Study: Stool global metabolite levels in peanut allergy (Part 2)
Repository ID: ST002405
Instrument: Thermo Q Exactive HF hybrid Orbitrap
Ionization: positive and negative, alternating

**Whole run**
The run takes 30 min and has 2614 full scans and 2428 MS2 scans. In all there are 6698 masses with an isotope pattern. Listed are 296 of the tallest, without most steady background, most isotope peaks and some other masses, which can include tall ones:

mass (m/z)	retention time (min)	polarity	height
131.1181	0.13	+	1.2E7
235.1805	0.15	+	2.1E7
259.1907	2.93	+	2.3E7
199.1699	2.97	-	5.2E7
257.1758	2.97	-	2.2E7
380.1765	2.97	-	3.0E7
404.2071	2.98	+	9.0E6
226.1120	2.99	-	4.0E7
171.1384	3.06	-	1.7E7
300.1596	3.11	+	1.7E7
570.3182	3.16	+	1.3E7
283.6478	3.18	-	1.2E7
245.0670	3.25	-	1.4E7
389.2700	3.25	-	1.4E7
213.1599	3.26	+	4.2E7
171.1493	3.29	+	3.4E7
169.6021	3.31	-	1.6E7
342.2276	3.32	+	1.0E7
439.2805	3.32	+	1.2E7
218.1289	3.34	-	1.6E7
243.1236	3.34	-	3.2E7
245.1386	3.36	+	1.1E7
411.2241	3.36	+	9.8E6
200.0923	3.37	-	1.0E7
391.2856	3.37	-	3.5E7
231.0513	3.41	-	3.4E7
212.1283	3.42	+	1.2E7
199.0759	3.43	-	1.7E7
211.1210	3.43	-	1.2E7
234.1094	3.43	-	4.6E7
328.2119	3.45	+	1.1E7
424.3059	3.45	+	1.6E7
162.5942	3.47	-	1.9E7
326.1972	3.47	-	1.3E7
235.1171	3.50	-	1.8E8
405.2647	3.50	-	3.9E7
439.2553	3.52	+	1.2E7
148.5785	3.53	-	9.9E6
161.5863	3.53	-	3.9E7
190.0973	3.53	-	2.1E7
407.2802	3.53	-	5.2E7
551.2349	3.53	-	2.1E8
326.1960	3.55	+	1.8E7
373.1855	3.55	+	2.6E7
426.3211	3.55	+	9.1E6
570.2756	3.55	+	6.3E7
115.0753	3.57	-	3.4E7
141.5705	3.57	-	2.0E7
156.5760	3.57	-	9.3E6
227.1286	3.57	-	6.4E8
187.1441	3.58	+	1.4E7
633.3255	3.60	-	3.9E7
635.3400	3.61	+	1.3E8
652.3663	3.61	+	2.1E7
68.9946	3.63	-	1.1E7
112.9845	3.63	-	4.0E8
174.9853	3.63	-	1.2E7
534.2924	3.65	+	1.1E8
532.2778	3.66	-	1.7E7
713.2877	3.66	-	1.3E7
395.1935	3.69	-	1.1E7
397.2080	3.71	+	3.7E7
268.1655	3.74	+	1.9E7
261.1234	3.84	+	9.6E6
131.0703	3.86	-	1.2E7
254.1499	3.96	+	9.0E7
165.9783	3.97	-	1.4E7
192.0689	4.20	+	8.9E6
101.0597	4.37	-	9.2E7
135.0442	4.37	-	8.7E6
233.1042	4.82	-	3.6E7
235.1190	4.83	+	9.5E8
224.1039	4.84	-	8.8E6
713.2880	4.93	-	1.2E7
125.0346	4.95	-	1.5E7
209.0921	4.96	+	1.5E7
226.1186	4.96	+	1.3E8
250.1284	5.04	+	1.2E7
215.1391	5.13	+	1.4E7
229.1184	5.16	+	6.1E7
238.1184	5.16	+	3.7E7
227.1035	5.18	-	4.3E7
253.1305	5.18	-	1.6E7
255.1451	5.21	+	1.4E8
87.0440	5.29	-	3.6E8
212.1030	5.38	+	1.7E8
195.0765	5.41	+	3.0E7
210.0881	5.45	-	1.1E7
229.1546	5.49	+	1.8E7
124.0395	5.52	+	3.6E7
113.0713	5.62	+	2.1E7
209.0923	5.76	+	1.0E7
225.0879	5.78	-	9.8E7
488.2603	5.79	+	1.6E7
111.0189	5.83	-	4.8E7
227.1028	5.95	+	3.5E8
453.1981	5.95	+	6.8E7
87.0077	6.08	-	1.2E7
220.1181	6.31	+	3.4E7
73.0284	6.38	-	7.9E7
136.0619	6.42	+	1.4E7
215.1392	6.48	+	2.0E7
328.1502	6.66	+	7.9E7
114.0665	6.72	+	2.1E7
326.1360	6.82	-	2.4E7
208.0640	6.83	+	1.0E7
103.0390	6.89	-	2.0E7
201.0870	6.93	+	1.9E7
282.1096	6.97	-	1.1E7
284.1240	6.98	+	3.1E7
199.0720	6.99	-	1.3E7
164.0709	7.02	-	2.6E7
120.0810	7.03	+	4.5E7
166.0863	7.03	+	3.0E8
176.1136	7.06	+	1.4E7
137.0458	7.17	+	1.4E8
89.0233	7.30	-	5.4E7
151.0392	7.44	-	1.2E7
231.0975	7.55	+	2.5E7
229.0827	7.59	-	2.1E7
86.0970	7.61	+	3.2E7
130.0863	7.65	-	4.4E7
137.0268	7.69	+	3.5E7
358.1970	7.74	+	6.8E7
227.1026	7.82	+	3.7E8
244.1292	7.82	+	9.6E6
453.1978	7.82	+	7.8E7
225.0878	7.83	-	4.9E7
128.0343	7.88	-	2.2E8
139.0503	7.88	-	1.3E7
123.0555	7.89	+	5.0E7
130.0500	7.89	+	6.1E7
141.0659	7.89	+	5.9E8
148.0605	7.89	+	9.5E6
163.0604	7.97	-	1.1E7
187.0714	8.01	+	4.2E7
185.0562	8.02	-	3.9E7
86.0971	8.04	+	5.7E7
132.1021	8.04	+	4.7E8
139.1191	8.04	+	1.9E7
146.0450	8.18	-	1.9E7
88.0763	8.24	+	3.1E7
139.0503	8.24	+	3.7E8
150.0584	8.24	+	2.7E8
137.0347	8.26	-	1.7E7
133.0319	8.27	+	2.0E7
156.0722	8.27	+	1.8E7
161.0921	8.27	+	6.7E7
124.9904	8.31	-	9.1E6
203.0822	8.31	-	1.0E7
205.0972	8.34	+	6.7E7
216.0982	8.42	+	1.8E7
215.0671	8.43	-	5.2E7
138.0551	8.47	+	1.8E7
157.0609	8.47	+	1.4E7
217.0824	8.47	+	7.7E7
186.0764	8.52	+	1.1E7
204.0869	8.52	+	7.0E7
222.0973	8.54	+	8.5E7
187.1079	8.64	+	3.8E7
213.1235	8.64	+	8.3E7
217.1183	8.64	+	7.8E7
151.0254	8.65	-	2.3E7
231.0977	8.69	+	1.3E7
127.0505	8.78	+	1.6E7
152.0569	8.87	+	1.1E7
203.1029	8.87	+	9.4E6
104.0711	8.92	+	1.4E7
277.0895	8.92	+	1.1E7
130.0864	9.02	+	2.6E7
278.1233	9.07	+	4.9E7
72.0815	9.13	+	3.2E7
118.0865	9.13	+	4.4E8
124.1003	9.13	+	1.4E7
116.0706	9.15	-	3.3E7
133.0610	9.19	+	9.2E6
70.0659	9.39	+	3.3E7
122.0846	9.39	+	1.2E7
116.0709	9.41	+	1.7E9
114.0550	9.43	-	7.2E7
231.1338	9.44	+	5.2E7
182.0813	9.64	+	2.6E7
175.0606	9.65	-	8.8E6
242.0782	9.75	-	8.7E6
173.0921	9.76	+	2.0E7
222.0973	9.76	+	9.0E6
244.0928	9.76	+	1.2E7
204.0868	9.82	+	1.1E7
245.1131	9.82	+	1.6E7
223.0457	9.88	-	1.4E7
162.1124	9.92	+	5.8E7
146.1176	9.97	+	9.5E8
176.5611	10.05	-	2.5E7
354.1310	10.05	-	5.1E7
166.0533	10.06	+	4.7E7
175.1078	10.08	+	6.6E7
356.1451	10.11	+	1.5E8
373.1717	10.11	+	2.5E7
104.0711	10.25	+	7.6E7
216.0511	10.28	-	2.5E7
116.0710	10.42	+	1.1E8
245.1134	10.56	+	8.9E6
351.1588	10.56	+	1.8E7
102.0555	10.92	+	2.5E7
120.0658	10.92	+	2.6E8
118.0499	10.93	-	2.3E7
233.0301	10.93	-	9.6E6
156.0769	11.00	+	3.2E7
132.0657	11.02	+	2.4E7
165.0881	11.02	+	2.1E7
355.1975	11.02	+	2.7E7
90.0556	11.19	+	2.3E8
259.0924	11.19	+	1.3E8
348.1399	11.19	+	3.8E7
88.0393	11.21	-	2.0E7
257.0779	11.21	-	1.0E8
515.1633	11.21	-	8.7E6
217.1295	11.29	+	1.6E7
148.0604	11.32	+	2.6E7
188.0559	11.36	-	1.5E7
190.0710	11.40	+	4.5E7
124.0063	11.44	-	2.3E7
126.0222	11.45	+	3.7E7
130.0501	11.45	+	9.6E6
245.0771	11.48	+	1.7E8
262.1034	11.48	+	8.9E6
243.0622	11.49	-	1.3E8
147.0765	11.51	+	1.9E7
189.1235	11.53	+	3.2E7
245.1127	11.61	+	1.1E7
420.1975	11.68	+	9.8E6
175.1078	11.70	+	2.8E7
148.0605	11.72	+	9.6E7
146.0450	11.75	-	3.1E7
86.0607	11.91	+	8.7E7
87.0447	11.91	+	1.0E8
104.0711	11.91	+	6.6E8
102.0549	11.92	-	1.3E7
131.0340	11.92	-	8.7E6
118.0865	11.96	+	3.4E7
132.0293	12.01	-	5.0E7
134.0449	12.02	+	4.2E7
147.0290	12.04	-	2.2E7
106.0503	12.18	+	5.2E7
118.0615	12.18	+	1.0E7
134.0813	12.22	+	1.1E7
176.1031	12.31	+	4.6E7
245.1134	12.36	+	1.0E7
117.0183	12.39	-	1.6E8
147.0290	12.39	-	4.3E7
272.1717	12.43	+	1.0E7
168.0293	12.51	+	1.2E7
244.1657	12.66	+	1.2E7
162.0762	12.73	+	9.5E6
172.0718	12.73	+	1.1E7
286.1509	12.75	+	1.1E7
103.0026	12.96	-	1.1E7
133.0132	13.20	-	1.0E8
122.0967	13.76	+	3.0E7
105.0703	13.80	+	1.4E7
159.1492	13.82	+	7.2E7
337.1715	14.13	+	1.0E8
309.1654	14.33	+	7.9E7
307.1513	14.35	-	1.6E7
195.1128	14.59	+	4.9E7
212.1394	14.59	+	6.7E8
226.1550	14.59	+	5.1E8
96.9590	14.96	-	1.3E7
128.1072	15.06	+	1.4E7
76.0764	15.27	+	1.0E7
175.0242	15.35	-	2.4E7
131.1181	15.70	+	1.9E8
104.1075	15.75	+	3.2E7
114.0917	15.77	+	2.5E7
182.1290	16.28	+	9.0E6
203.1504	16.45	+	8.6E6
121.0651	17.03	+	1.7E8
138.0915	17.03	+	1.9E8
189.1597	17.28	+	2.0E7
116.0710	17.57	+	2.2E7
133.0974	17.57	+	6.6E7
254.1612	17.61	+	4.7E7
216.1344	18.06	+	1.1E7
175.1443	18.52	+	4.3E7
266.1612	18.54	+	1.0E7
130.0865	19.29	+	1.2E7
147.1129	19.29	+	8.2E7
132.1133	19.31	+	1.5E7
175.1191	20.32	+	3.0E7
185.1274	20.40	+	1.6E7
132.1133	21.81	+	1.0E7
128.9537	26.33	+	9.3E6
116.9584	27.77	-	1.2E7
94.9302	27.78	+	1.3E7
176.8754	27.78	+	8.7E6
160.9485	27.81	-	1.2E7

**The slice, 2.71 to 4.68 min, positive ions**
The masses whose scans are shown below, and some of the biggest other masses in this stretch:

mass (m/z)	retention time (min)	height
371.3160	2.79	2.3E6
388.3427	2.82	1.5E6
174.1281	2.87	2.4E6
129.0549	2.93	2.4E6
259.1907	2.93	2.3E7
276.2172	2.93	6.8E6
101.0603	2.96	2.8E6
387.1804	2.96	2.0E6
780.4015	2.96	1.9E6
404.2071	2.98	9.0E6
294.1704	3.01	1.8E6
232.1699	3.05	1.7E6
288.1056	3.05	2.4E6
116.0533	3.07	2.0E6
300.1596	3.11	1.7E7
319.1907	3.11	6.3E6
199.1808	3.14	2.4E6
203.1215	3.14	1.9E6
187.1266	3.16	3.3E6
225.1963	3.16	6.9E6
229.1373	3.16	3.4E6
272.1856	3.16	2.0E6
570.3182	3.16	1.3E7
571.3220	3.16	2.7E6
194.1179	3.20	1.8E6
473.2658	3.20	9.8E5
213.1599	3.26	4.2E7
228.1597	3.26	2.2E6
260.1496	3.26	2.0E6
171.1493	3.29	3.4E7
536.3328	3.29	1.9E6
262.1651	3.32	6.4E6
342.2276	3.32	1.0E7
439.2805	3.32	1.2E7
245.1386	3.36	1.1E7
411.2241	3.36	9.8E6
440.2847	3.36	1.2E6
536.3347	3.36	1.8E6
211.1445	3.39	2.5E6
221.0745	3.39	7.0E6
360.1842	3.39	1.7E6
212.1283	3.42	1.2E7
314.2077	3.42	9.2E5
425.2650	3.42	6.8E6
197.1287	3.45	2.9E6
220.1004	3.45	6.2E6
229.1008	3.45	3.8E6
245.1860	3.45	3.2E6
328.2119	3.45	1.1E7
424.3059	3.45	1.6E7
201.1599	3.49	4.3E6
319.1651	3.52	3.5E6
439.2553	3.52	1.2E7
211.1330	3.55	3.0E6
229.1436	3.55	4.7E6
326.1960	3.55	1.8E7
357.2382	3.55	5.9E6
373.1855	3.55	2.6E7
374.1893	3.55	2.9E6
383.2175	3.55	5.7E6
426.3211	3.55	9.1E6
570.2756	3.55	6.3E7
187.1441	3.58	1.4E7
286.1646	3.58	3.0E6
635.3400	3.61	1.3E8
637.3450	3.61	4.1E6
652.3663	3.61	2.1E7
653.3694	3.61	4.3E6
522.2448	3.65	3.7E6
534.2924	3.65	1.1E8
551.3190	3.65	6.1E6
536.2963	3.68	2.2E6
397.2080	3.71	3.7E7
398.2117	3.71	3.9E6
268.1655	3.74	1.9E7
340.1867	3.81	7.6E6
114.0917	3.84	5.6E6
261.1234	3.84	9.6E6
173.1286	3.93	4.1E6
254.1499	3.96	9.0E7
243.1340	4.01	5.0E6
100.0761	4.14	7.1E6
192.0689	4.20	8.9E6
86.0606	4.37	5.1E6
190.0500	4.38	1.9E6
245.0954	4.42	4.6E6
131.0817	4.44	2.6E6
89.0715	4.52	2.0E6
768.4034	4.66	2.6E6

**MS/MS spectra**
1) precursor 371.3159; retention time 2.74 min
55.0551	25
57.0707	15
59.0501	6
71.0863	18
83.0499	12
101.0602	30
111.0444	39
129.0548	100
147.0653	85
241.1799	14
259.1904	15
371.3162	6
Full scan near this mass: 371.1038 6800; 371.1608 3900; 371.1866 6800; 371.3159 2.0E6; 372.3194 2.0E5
Neutral formula C22H42O4 ([M+H]+); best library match Di(2-ethylhexyl) adipate, SMILES CCCCC(CC)COC(=O)CCCCC(=O)OCC(CC)CCCC. Class: Lipids and lipid-like molecules > Fatty Acyls.
Peak assignments: m/z 55.0551 C4H7+ | m/z 57.0707 C4H9+ | m/z 59.0501 C3H7O+ | m/z 71.0863 C5H11+ | m/z 83.0499 C5H7O+ | m/z 101.0602 C5H9O2+ | m/z 111.0444 C6H7O2+ | m/z 129.0548 C6H9O3+ | m/z 147.0653 C6H11O4+ | m/z 241.1799 C14H25O3+ | m/z 259.1904 C14H27O4+ | m/z 371.3162 C22H43O4+ (precursor)

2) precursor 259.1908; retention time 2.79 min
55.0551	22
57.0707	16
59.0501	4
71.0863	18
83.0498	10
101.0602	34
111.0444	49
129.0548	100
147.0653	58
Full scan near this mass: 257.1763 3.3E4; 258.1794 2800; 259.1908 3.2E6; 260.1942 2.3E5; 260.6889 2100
Composition C14H27O4+; not identified further. Class: Fatty Acyls.
Peak assignments: m/z 55.0551 C4H7+ | m/z 57.0707 C4H9+ | m/z 71.0863 C5H11+ | m/z 83.0498 C5H7O+ | m/z 101.0602 C5H9O2+ | m/z 111.0444 C6H7O2+ | m/z 129.0548 C6H9O3+ | m/z 147.0653 C6H11O4+

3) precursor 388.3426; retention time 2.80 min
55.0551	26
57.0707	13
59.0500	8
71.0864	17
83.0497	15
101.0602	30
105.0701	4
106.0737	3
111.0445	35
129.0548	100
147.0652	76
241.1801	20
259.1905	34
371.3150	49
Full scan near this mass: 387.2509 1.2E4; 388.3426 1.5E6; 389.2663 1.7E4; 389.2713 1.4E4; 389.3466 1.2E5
Elutes with scan 1, and the two masses fit one molecule, C22H42O4, as [M+H]+ there and [M+NH4]+ here. That would make the ion C22H46NO4+.
Peak assignments: m/z 55.0551 C4H7+ | m/z 57.0707 C4H9+ | m/z 59.0500 C3H7O+ | m/z 71.0864 C5H11+ | m/z 83.0497 C5H7O+ | m/z 101.0602 C5H9O2+ | m/z 111.0445 C6H7O2+ | m/z 129.0548 C6H9O3+ | m/z 147.0652 C6H11O4+ | m/z 259.1905 C14H27O4+ | m/z 371.3150 C22H43O4+ loss of NH3

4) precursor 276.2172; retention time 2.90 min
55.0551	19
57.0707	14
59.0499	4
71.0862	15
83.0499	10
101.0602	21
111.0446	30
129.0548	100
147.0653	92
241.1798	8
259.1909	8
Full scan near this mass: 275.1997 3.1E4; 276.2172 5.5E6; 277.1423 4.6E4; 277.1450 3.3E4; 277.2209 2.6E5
Tentatively Mono(2-ethylhexyl) adipate, CCCCC(CC)COC(=O)CCCCC(=O)O or a related isomer (C14H26O4, [M+NH4]+).
Peak assignments: m/z 55.0551 C4H7+ | m/z 57.0707 C4H9+ | m/z 59.0499 C3H7O+ | m/z 71.0862 C5H11+ | m/z 83.0499 C5H7O+ | m/z 101.0602 C5H9O2+ | m/z 111.0446 C6H7O2+ | m/z 129.0548 C6H9O3+ | m/z 147.0653 C6H11O4+ | m/z 241.1798 C14H25O3+ loss of H2O + NH3 | m/z 259.1909 C14H27O4+ loss of NH3
Ranked candidates for C14H26O4 [M+NH4]+: Mono(2-ethylhexyl) adipate, CCCCC(CC)COC(=O)CCCCC(=O)O: 0.26 | not listed: 0.74

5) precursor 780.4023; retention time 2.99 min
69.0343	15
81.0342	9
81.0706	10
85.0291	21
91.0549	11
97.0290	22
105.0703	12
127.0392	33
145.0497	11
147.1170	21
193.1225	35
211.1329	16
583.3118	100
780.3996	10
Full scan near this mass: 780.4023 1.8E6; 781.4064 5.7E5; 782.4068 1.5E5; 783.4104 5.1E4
By mass alone: 147.1170 C11H15+, 127.0392 C6H7O3+, 105.0703 C8H9+, 97.0290 C5H5O2+, 91.0549 C7H7+, 85.0291 C4H5O2+, 81.0706 C6H9+, 81.0342 C5H5O+, 69.0343 C4H5O+. No formula scored well. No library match.

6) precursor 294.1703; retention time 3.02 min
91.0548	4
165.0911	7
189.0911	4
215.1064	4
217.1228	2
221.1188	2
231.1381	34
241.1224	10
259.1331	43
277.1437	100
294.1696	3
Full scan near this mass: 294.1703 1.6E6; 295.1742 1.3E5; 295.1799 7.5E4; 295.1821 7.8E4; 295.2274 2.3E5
Ion C16H24NO4+, likely [M+NH4]+ of C16H20O4; structure open.
Peak assignments: m/z 165.0911 C10H13O2+ | m/z 189.0911 C12H13O2+ | m/z 215.1064 C14H15O2+ | m/z 231.1381 C15H19O2+ loss of CH5NO2 | m/z 241.1224 C16H17O2+ loss of 2 H2O + NH3 | m/z 259.1331 C16H19O3+ loss of H2O + NH3 | m/z 277.1437 C16H21O4+ loss of NH3 | m/z 294.1696 C16H24NO4+ (precursor)
Ranked candidates for C16H20O4 [M+NH4]+: CC1=C(C)C(=O)C(CCC2(C)CCC(=O)O2)=C(C)C1=O: 0.24 | CC(=CCC1=C(C)C(=O)C(C)=C(C)C1=O)CCC(=O)O: 0.16 | not listed: 0.60

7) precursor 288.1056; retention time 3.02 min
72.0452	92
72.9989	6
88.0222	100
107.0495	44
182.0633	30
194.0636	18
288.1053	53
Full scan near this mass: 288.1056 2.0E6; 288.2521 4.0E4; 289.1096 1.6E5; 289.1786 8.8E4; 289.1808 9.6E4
Ion C16H18NO2S+, likely [M+H]+ of C16H17NO2S; structure open. Class: Benzene and substituted derivatives.
Peak assignments: m/z 72.0452 C3H6NO+ | m/z 88.0222 C3H6NS+ | m/z 107.0495 C7H7O+ | m/z 182.0633 C9H12NOS+ | m/z 194.0636 C10H12NOS+ loss of C6H6O | m/z 288.1053 C16H18NO2S+ (precursor)
Ranked candidates for C16H17NO2S [M+H]+: CN(C)C(=S)Oc1ccc(Cc2ccccc2O)cc1 (in silico): 0.20 | not listed: 0.80

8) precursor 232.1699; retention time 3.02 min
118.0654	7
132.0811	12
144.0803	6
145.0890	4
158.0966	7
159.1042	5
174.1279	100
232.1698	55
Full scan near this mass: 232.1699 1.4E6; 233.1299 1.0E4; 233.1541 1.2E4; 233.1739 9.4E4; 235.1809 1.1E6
Ion C15H22NO+, likely [M+H]+ of C15H21NO; structure open.
Peak assignments: m/z 118.0654 C8H8N+ | m/z 132.0811 C9H10N+ | m/z 144.0803 C10H10N+ loss of C5H12O | m/z 158.0966 C11H12N+ loss of C4H10O | m/z 174.1279 C12H16N+ loss of C3H6O | m/z 232.1698 C15H22NO+ (precursor)

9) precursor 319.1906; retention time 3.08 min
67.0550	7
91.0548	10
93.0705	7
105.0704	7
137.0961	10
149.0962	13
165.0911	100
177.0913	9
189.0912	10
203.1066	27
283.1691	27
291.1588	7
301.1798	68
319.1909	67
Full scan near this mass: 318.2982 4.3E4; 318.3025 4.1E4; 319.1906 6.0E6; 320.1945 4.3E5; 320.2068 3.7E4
Composition C19H27O4+; not identified further.
Peak assignments: m/z 67.0550 C5H7+ | m/z 91.0548 C7H7+ | m/z 93.0705 C7H9+ | m/z 105.0704 C8H9+ | m/z 137.0961 C9H13O+ | m/z 149.0962 C10H13O+ | m/z 165.0911 C10H13O2+ | m/z 177.0913 C11H13O2+ | m/z 189.0912 C12H13O2+ | m/z 203.1066 C13H15O2+ | m/z 283.1691 C19H23O2+ loss of 2 H2O | m/z 291.1588 C17H23O4+ loss of C2H4 | m/z 301.1798 C19H25O3+ loss of H2O | m/z 319.1909 C19H27O4+ (precursor)

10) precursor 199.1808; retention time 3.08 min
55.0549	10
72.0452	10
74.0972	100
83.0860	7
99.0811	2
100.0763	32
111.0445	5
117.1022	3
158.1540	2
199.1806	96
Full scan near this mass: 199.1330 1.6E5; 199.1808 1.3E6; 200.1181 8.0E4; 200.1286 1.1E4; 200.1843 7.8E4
Ion C11H23N2O+, likely [M+H]+ of C11H22N2O; structure open. Class: Organic carbonic acids and derivatives.
Peak assignments: m/z 55.0549 C4H7+ | m/z 72.0452 C3H6NO+ | m/z 74.0972 C4H12N+ | m/z 83.0860 C6H11+ | m/z 100.0763 C5H10NO+ loss of C6H13N | m/z 199.1806 C11H23N2O+ (precursor)
Ranked candidates for C11H22N2O [M+H]+: 3-cyclohexyl-1,1-diethylurea, CCN(CC)C(=O)NC1CCCCC1: 0.20 | not listed: 0.80

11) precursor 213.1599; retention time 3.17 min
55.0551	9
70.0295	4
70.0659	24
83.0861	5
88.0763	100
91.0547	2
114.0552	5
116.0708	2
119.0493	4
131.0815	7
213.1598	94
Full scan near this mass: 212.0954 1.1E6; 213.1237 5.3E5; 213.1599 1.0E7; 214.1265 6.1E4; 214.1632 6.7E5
Composition C11H21N2O2+; not identified further. Class: Oxazinanes.
Peak assignments: m/z 55.0551 C4H7+ | m/z 70.0659 C4H8N+ | m/z 83.0861 C6H11+ | m/z 88.0763 C4H10NO+ | m/z 114.0552 C5H8NO2+ loss of C6H13N | m/z 131.0815 C5H11N2O2+ loss of C6H10 | m/z 213.1598 C11H21N2O2+ (precursor)

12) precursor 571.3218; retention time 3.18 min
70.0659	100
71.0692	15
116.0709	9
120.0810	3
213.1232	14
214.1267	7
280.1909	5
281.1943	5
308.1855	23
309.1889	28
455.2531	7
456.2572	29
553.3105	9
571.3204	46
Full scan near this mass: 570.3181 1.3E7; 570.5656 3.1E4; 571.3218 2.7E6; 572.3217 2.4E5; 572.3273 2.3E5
By mass alone: 116.0709 C5H10NO2+, 70.0659 C4H8N+. Ranked ion formulas (unconfirmed): C32H47N2O5S+ 0.10. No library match.

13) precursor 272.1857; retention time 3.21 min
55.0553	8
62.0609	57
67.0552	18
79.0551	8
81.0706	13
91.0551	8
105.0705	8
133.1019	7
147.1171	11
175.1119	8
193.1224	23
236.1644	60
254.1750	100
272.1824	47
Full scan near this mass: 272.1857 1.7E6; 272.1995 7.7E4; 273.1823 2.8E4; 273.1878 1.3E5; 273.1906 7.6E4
Composition C14H26NO4+; not identified further.
Peak assignments: m/z 55.0553 C4H7+ | m/z 62.0609 C2H8NO+ | m/z 67.0552 C5H7+ | m/z 79.0551 C6H7+ | m/z 81.0706 C6H9+ | m/z 91.0551 C7H7+ | m/z 105.0705 C8H9+ | m/z 133.1019 C10H13+ | m/z 147.1171 C11H15+ | m/z 175.1119 C12H15O+ | m/z 193.1224 C12H17O2+ | m/z 236.1644 C14H22NO2+ loss of 2 H2O | m/z 254.1750 C14H24NO3+ loss of H2O

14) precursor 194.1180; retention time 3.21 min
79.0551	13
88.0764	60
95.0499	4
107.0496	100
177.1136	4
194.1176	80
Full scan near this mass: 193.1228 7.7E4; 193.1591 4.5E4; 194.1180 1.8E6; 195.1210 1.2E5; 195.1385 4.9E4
Ion C11H16NO2+, likely [M+H]+ of C11H15NO2; structure open.
Peak assignments: m/z 79.0551 C6H7+ | m/z 88.0764 C4H10NO+ | m/z 95.0499 C6H7O+ loss of C5H9NO | m/z 107.0496 C7H7O+ loss of C4H9NO | m/z 194.1176 C11H16NO2+ (precursor)
Ranked candidates for C11H15NO2 [M+H]+: 2-(morpholin-4-ylmethyl)phenol, Oc1ccccc1CN1CCOCC1: 0.14 | not listed: 0.86

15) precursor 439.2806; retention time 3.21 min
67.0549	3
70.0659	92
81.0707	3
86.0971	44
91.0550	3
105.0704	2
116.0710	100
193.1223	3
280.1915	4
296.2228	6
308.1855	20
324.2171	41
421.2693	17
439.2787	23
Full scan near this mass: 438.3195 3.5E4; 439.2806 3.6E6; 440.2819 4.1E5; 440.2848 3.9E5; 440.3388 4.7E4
Ion C23H39N2O6+, likely [M+H]+ of C23H38N2O6; structure open. Class: Carboxylic acids and derivatives.
Peak assignments: m/z 70.0659 C4H8N+ | m/z 86.0971 C5H12N+ | m/z 116.0710 C5H10NO2+ | m/z 296.2228 C17H30NO3+ | m/z 308.1855 C17H26NO4+ | m/z 324.2171 C18H30NO4+ | m/z 421.2693 C23H37N2O5+ loss of H2O | m/z 439.2787 C23H39N2O6+ (precursor)
Ranked candidates for C23H38N2O6 [M+H]+: CCC(C)C(NC(=O)CC1CCC(=O)C1CCCCCO)C(=O)N1CCCC1C(=O)O (in silico): 0.12 | not listed: 0.88

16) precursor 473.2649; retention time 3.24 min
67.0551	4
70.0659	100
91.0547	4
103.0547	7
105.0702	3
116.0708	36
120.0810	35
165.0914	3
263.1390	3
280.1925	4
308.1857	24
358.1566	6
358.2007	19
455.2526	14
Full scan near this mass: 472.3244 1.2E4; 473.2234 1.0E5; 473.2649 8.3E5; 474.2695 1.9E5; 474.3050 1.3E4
Composition C26H37N2O6+; not identified further.
Peak assignments: m/z 70.0659 C4H8N+ | m/z 91.0547 C7H7+ | m/z 103.0547 C8H7+ | m/z 116.0708 C5H10NO2+ | m/z 120.0810 C8H10N+ | m/z 308.1857 C17H26NO4+ | m/z 358.2007 C21H28NO4+

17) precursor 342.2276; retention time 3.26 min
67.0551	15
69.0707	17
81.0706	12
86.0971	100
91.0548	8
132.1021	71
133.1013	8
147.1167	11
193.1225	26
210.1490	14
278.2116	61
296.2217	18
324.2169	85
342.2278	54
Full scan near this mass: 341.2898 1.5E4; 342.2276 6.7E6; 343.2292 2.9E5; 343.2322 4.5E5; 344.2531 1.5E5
Tentatively CCC(C)C(NC(=O)CC1CCC(=O)C1CCCCCO)C(=O)O or a related isomer (C18H31NO5, [M+H]+). Class: Carboxylic acids and derivatives.
Peak assignments: m/z 67.0551 C5H7+ | m/z 69.0707 C5H9+ | m/z 81.0706 C6H9+ | m/z 86.0971 C5H12N+ | m/z 91.0548 C7H7+ | m/z 132.1021 C6H14NO2+ | m/z 133.1013 C10H13+ | m/z 147.1167 C11H15+ | m/z 193.1225 C12H17O2+ | m/z 210.1490 C12H20NO2+ | m/z 278.2116 C17H28NO2+ loss of CH2O2 + H2O | m/z 296.2217 C17H30NO3+ loss of CH2O2 | m/z 324.2169 C18H30NO4+ loss of H2O | m/z 342.2278 C18H32NO5+ (precursor)
Ranked candidates for C18H31NO5 [M+H]+: CCC(C)C(NC(=O)CC1CCC(=O)C1CCCCCO)C(=O)O: 0.36 | not listed: 0.64

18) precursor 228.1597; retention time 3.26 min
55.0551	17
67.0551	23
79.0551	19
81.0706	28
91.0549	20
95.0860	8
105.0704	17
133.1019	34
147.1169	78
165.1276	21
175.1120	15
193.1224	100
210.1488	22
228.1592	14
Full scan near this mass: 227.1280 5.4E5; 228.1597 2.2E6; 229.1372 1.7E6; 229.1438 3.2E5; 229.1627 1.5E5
Composition C12H22NO3+; not identified further.
Peak assignments: m/z 55.0551 C4H7+ | m/z 67.0551 C5H7+ | m/z 79.0551 C6H7+ | m/z 81.0706 C6H9+ | m/z 91.0549 C7H7+ | m/z 95.0860 C7H11+ | m/z 105.0704 C8H9+ | m/z 133.1019 C10H13+ | m/z 147.1169 C11H15+ | m/z 165.1276 C11H17O+ loss of CH5NO2 | m/z 175.1120 C12H15O+ loss of 2 H2O + NH3 | m/z 193.1224 C12H17O2+ loss of H2O + NH3 | m/z 210.1488 C12H20NO2+ loss of H2O | m/z 228.1592 C12H22NO3+ (precursor)

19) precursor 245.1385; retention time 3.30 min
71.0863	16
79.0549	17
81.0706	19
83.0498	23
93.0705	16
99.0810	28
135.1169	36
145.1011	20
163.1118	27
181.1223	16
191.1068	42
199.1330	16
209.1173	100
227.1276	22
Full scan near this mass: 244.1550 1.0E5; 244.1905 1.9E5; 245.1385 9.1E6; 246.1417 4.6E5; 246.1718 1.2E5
Composition C12H21O5+; not identified further.
Peak assignments: m/z 71.0863 C5H11+ | m/z 79.0549 C6H7+ | m/z 81.0706 C6H9+ | m/z 83.0498 C5H7O+ | m/z 93.0705 C7H9+ | m/z 99.0810 C6H11O+ | m/z 135.1169 C10H15+ | m/z 145.1011 C11H13+ | m/z 163.1118 C11H15O+ | m/z 181.1223 C11H17O2+ loss of CH2O2 + H2O | m/z 191.1068 C12H15O2+ loss of 3 H2O | m/z 199.1330 C11H19O3+ loss of CH2O2 | m/z 209.1173 C12H17O3+ loss of 2 H2O | m/z 227.1276 C12H19O4+ loss of H2O

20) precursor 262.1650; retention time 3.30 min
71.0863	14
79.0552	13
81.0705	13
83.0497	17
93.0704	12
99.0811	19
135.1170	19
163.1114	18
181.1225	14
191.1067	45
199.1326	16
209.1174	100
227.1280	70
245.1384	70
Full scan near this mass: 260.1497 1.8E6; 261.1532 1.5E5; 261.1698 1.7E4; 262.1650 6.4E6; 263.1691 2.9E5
Ion C12H24NO5+, likely [M+NH4]+ of C12H20O5; structure open.
Peak assignments: m/z 71.0863 C5H11+ | m/z 79.0552 C6H7+ | m/z 81.0705 C6H9+ | m/z 83.0497 C5H7O+ | m/z 93.0704 C7H9+ | m/z 99.0811 C6H11O+ | m/z 135.1170 C10H15+ | m/z 163.1114 C11H15O+ | m/z 181.1225 C11H17O2+ | m/z 191.1067 C12H15O2+ | m/z 199.1326 C11H19O3+ loss of CH5NO2 | m/z 209.1174 C12H17O3+ loss of 2 H2O + NH3 | m/z 227.1280 C12H19O4+ loss of H2O + NH3 | m/z 245.1384 C12H21O5+ loss of NH3

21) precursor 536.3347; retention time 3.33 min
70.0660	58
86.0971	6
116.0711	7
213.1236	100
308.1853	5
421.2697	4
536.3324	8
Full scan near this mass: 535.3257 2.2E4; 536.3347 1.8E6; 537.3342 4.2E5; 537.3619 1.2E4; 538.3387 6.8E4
Best ion formula, uncertain: C28H46N3O7+.
Peak assignments: m/z 70.0660 C4H8N+ | m/z 86.0971 C5H12N+ | m/z 116.0711 C5H10NO2+ | m/z 213.1236 C10H17N2O3+ | m/z 308.1853 C17H26NO4+ | m/z 421.2697 C23H37N2O5+ | m/z 536.3324 C28H46N3O7+ (precursor)

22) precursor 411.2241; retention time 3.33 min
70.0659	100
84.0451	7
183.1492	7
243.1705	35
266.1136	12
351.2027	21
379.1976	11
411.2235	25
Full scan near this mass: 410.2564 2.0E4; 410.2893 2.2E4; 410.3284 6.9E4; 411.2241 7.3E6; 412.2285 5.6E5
Neutral losses: CH4O to 379.1976, C2H4O2 to 351.2027. Ranked ion formulas (unconfirmed): C19H31N4O6+ 0.61. If right, neutral C19H30N4O6, [M+H]+. Under C19H31N4O6+: assigned ions: 379.1976 C18H27N4O5+, 351.2027 C17H27N4O4+, 266.1136 C12H16N3O4+, 243.1705 C12H23N2O3+, 183.1492 C10H19N2O+, 84.0451 C4H6NO+, 70.0659 C4H8N+. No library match.

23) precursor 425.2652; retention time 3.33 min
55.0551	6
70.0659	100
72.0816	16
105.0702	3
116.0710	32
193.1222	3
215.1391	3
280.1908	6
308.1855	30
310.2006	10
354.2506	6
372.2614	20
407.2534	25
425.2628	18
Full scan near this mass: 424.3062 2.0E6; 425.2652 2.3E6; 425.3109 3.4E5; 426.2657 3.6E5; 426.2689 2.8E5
Ion C22H37N2O6+, likely [M+H]+ of C22H36N2O6; structure open. Class: Carboxylic acids and derivatives.
Peak assignments: m/z 55.0551 C4H7+ | m/z 70.0659 C4H8N+ | m/z 72.0816 C4H10N+ | m/z 116.0710 C5H10NO2+ | m/z 280.1908 C16H26NO3+ | m/z 308.1855 C17H26NO4+ | m/z 310.2006 C17H28NO4+ | m/z 407.2534 C22H35N2O5+ loss of H2O | m/z 425.2628 C22H37N2O6+ (precursor)
Ranked candidates for C22H36N2O6 [M+H]+: CC(C)C(NC(=O)CC1CCC(=O)C1CCCCCO)C(=O)N1CCCC1C(=O)O (in silico): 0.10 | not listed: 0.90

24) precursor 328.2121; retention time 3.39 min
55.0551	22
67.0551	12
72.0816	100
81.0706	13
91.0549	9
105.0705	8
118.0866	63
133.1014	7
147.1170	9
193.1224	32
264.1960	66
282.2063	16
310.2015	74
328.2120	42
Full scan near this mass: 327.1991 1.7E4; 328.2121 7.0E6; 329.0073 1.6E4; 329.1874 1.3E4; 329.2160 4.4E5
Level 3: related to FA 12:2 amide of valine, with +O2 (+31.9898 Da). (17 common, 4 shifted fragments) Ion C17H30NO5+, neutral C17H29NO5. The link is tentative.
Peak assignments: m/z 55.0551 C4H7+ | m/z 67.0551 C5H7+ | m/z 72.0816 C4H10N+ | m/z 81.0706 C6H9+ | m/z 91.0549 C7H7+ | m/z 105.0705 C8H9+ | m/z 118.0866 C5H12NO2+ | m/z 133.1014 C10H13+ | m/z 193.1224 C12H17O2+ | m/z 282.2063 C16H28NO3+ loss of CH2O2 | m/z 310.2015 C17H28NO4+ loss of H2O | m/z 328.2120 C17H30NO5+ (precursor)

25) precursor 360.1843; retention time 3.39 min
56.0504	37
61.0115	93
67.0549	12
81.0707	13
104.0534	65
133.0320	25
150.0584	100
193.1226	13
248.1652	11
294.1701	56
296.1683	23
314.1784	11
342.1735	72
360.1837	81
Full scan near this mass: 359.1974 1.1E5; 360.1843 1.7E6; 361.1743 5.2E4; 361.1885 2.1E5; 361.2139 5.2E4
Best ion formula, uncertain: C17H30NO5S+. Class: Carboxylic acids and derivatives.
Peak assignments: m/z 56.0504 C3H6N+ | m/z 61.0115 C2H5S+ | m/z 67.0549 C5H7+ | m/z 81.0707 C6H9+ | m/z 104.0534 C4H10NS+ | m/z 133.0320 C5H9O2S+ | m/z 150.0584 C5H12NO2S+ | m/z 193.1226 C12H17O2+ | m/z 248.1652 C15H22NO2+ | m/z 294.1701 C16H24NO4+ | m/z 296.1683 C16H26NO2S+ loss of CH2O2 + H2O | m/z 314.1784 C16H28NO3S+ loss of CH2O2 | m/z 342.1735 C17H28NO4S+ loss of H2O | m/z 360.1837 C17H30NO5S+ (precursor)

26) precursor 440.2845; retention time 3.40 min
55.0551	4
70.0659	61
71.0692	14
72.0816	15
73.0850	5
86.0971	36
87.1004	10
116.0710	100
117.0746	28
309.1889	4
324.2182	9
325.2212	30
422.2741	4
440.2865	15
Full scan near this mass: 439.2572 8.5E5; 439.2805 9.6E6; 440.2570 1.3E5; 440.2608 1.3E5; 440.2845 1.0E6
Ion C23H39N2O6+, likely [M+H]+ of C23H38N2O6; structure open. The selected precursor is its M+1 isotope peak.

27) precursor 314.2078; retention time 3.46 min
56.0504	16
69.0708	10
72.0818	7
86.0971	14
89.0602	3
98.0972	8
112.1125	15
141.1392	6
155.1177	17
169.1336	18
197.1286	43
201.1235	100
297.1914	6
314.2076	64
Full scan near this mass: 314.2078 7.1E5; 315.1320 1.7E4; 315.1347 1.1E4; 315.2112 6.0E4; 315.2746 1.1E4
Ion C15H28N3O4+, likely [M+H]+ of C15H27N3O4; structure open. Class: Carboxylic acids and derivatives.
Peak assignments: m/z 56.0504 C3H6N+ | m/z 69.0708 C5H9+ | m/z 72.0818 C4H10N+ | m/z 86.0971 C5H12N+ | m/z 98.0972 C6H12N+ | m/z 112.1125 C7H14N+ | m/z 141.1392 C8H17N2+ | m/z 155.1177 C8H15N2O+ | m/z 169.1336 C9H17N2O+ | m/z 197.1286 C10H17N2O2+ | m/z 201.1235 C9H17N2O3+ | m/z 314.2076 C15H28N3O4+ (precursor)

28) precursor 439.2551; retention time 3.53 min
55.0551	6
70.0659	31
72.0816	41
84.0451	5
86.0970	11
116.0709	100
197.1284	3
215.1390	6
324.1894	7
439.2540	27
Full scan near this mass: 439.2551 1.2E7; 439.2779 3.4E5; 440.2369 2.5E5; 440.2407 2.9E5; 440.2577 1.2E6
Ion C21H35N4O6+, likely [M+H]+ of C21H34N4O6; structure open.
Peak assignments: m/z 55.0551 C4H7+ | m/z 70.0659 C4H8N+ | m/z 72.0816 C4H10N+ | m/z 84.0451 C4H6NO+ | m/z 86.0970 C5H12N+ | m/z 116.0709 C5H10NO2+ | m/z 215.1390 C10H19N2O3+ | m/z 439.2540 C21H35N4O6+ (precursor)

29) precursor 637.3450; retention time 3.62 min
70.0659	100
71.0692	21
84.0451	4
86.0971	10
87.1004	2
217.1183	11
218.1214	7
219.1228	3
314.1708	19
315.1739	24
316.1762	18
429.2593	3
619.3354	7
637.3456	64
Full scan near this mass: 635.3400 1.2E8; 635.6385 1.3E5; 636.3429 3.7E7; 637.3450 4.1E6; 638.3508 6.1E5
By mass alone: 86.0971 C5H12N+, 70.0659 C4H8N+. Ranked ion formulas (unconfirmed): C31H49N4O10+ 0.29. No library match.

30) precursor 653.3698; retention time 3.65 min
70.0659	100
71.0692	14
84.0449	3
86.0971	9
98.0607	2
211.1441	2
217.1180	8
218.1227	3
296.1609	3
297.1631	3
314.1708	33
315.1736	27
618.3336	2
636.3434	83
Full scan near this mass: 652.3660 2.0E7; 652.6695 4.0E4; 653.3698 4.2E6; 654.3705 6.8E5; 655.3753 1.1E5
Ion C30H50N7O9+, likely [M+NH4]+ of C30H46N6O9; structure open. Class: Polypeptides. The selected precursor is its M+1 isotope peak.

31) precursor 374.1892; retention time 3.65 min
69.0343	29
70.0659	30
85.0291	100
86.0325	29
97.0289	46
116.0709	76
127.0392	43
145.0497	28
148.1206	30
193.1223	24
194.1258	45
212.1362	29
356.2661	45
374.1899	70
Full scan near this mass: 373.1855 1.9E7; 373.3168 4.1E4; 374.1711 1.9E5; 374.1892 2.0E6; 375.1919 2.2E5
Neutral losses: C6H10O5 to 212.1362, C6H12O6 to 194.1258. By mass alone: 127.0392 C6H7O3+, 116.0709 C5H10NO2+, 97.0289 C5H5O2+, 85.0291 C4H5O2+, 70.0659 C4H8N+, 69.0343 C4H5O+. No formula scored well. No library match.

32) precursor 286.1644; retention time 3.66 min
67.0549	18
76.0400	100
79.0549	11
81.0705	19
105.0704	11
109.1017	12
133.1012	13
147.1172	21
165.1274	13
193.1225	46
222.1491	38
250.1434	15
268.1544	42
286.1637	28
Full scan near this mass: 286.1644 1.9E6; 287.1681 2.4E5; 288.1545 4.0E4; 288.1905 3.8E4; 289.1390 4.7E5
Tentatively the lipid FA 12:2;O2 amide of glycine (C14H23NO5, [M+H]+).
Peak assignments: m/z 67.0549 C5H7+ | m/z 76.0400 C2H6NO2+ | m/z 79.0549 C6H7+ | m/z 81.0705 C6H9+ | m/z 105.0704 C8H9+ | m/z 109.1017 C8H13+ | m/z 133.1012 C10H13+ | m/z 147.1172 C11H15+ | m/z 165.1274 C11H17O+ | m/z 193.1225 C12H17O2+ loss of C2H7NO3 | m/z 222.1491 C13H20NO2+ loss of CH2O2 + H2O | m/z 250.1434 C14H20NO3+ loss of 2 H2O | m/z 268.1544 C14H22NO4+ loss of H2O | m/z 286.1637 C14H24NO5+ (precursor)

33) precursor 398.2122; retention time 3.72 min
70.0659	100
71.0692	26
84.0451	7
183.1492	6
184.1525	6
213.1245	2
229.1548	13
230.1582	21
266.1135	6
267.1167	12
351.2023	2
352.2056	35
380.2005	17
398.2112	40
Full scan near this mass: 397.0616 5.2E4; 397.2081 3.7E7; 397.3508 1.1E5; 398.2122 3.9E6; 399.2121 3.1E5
Ion C18H29N4O6+, likely [M+H]+ of C18H28N4O6; structure open. Class: Polypeptides. The selected precursor is its M+1 isotope peak.

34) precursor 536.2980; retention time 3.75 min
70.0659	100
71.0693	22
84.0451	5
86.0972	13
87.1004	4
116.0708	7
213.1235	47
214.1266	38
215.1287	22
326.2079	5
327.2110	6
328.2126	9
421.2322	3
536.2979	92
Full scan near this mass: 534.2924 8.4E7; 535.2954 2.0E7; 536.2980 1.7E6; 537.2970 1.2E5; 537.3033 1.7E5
By mass alone: 116.0708 C5H10NO2+, 86.0972 C5H12N+, 84.0451 C4H6NO+, 70.0659 C4H8N+. No formula scored well. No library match.

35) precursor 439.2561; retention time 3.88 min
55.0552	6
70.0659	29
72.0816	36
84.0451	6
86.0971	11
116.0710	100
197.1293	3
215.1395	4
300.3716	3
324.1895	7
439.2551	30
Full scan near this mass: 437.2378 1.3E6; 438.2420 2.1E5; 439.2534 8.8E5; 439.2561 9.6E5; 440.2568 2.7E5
Ion C21H35N4O6+, likely [M+H]+ of C21H34N4O6; structure open.
Peak assignments: m/z 55.0552 C4H7+ | m/z 70.0659 C4H8N+ | m/z 72.0816 C4H10N+ | m/z 84.0451 C4H6NO+ | m/z 86.0971 C5H12N+ | m/z 116.0710 C5H10NO2+ | m/z 215.1395 C10H19N2O3+ | m/z 439.2551 C21H35N4O6+ (precursor)

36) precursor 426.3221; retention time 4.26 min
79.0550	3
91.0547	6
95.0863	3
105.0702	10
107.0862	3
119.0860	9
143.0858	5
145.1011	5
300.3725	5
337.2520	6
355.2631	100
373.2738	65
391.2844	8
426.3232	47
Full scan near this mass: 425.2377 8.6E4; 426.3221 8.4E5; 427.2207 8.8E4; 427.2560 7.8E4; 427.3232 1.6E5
[M+NH4]+, C24H40O5, CC(CCC(=O)O)C1CCC2C3C(O)CC4CC(O)CCC4(C)C3CC(O)C12C, cholic acid [level 2]. Class: Lipids and lipid-like molecules / Steroids and steroid derivatives.
Peak assignments: m/z 79.0550 C6H7+ | m/z 91.0547 C7H7+ | m/z 95.0863 C7H11+ | m/z 105.0702 C8H9+ | m/z 107.0862 C8H11+ | m/z 119.0860 C9H11+ | m/z 143.0858 C11H11+ | m/z 145.1011 C11H13+ | m/z 337.2520 C24H33O+ | m/z 355.2631 C24H35O2+ | m/z 373.2738 C24H37O3+ loss of 2 H2O + NH3 | m/z 426.3232 C24H44NO5+ (precursor)

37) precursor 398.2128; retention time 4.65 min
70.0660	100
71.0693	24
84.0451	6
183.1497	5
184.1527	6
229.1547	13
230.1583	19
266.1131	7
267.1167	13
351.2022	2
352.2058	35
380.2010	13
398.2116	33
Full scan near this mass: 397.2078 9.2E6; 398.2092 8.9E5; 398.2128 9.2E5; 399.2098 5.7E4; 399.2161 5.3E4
Best ion formula, uncertain: C18H29N4O6+. The selected precursor is its M+1 isotope peak.

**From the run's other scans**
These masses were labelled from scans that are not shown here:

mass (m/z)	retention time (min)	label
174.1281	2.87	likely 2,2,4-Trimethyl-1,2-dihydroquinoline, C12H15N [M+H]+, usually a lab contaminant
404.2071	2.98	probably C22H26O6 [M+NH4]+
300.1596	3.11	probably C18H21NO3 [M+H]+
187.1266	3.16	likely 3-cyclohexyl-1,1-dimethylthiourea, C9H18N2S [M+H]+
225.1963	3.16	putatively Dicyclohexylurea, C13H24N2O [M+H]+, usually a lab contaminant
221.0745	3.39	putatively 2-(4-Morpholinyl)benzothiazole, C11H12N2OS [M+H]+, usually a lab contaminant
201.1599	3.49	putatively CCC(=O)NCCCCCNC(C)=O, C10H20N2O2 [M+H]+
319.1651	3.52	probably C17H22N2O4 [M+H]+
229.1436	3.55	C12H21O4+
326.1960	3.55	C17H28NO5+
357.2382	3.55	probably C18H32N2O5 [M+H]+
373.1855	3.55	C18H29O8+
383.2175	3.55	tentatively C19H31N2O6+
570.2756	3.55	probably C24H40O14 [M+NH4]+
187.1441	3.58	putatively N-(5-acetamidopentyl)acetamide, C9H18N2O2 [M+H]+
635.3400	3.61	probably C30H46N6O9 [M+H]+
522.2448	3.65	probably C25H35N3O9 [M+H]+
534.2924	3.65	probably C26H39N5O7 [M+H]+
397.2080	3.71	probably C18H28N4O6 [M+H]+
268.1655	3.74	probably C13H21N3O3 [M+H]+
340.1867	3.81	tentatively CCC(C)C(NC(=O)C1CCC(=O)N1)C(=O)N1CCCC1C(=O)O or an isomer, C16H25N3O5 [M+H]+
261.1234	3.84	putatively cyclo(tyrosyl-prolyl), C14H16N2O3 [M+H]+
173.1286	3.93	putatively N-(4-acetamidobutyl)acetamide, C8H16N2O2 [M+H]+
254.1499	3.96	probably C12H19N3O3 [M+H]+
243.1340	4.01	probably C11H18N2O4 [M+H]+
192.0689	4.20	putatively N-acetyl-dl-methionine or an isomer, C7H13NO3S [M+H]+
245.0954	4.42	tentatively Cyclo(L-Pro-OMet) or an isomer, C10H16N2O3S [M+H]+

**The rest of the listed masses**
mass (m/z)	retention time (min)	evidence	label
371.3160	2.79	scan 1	putatively Di(2-ethylhexyl) adipate, C22H42O4 [M+H]+, usually a lab contaminant
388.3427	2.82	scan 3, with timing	probably [M+NH4]+ of the molecule that gives 371.3160 (putatively Di(2-ethylhexyl) adipate), usually a lab contaminant
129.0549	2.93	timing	probably an in-source fragment of the molecule that gives 276.2172 (tentatively Mono(2-ethylhexyl) adipate or an isomer), usually a lab contaminant
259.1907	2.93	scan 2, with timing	probably [M+H]+ of the molecule that gives 276.2172 (tentatively Mono(2-ethylhexyl) adipate or an isomer), usually a lab contaminant
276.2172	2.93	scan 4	tentatively Mono(2-ethylhexyl) adipate or an isomer, C14H26O4 [M+NH4]+, usually a lab contaminant
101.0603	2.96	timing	probably an in-source fragment of the molecule that gives 276.2172 (tentatively Mono(2-ethylhexyl) adipate or an isomer), usually a lab contaminant
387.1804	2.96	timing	probably [M+H]+ of the molecule that gives 404.2071 (C22H26O6)
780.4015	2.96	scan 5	no label
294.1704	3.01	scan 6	probably C16H20O4 [M+NH4]+
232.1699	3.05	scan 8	probably C15H21NO [M+H]+
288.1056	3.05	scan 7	probably C16H17NO2S [M+H]+
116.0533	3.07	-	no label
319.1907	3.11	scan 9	C19H27O4+
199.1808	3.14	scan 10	probably C11H22N2O [M+H]+
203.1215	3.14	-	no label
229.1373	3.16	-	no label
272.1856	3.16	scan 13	C14H26NO4+
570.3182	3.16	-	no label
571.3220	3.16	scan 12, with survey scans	probably an isotope peak of 570.3182
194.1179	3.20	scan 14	probably C11H15NO2 [M+H]+
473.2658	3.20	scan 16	C26H37N2O6+
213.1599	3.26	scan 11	C11H21N2O2+
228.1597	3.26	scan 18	C12H22NO3+
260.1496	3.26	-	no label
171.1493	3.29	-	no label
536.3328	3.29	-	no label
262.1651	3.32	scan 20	probably C12H20O5 [M+NH4]+
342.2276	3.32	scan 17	tentatively CCC(C)C(NC(=O)CC1CCC(=O)C1CCCCCO)C(=O)O or an isomer, C18H31NO5 [M+H]+
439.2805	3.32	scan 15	probably C23H38N2O6 [M+H]+
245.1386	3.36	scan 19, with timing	probably [M+H]+ of the molecule that gives 262.1651 (C12H20O5)
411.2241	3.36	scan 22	no label
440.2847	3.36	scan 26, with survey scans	probably an isotope peak of 439.2805
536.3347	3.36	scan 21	tentatively C28H46N3O7+
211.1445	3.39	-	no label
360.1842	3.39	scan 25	tentatively C17H30NO5S+
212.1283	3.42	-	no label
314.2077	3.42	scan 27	probably C15H27N3O4 [M+H]+
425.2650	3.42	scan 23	probably C22H36N2O6 [M+H]+
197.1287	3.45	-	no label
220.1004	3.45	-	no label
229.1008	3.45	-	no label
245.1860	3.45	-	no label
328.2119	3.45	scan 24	C17H30NO5+
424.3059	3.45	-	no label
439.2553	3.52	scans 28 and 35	probably C21H34N4O6 [M+H]+
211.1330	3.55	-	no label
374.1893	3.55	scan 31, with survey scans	probably an isotope peak of 373.1855
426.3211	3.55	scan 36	putatively cholic acid, C24H40O5 [M+NH4]+
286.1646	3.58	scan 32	tentatively FA 12:2;O2 amide of glycine, C14H23NO5 [M+H]+
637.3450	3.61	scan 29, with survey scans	probably an isotope peak of 635.3400
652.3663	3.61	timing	probably [M+NH4]+ of the molecule that gives 635.3400 (C30H46N6O9)
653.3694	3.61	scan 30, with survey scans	probably an isotope peak of 652.3663
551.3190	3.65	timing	probably [M+NH4]+ of the molecule that gives 534.2924 (C26H39N5O7)
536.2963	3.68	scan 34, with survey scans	probably an isotope peak of 534.2924
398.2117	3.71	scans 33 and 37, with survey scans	probably an isotope peak of 397.2080
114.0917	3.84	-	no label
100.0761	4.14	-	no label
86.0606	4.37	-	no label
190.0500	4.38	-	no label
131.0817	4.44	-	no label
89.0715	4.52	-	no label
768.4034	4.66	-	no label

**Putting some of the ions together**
- At 2.79 min, 2 masses probably come from one molecule, putatively Di(2-ethylhexyl) adipate (C22H42O4), usually a lab contaminant: 371.3160 [M+H]+ and 388.3427 [M+NH4]+.
- At 2.93 min, 4 masses probably come from one molecule, tentatively Mono(2-ethylhexyl) adipate or an isomer (C14H26O4), usually a lab contaminant: 276.2172 [M+NH4]+, 259.1907 [M+H]+, 101.0603 fragment and 129.0549 fragment.
- At 2.98 min, 2 masses probably come from one molecule, C22H26O6: 404.2071 [M+NH4]+ and 387.1804 [M+H]+.
- At 3.32 min, 2 masses probably come from one molecule, C12H20O5: 262.1651 [M+NH4]+ and 245.1386 [M+H]+.
- At 3.61 min, 2 masses probably come from one molecule, C30H46N6O9: 635.3400 [M+H]+ and 652.3663 [M+NH4]+.
- At 3.65 min, 2 masses probably come from one molecule, C26H39N5O7: 534.2924 [M+H]+ and 551.3190 [M+NH4]+.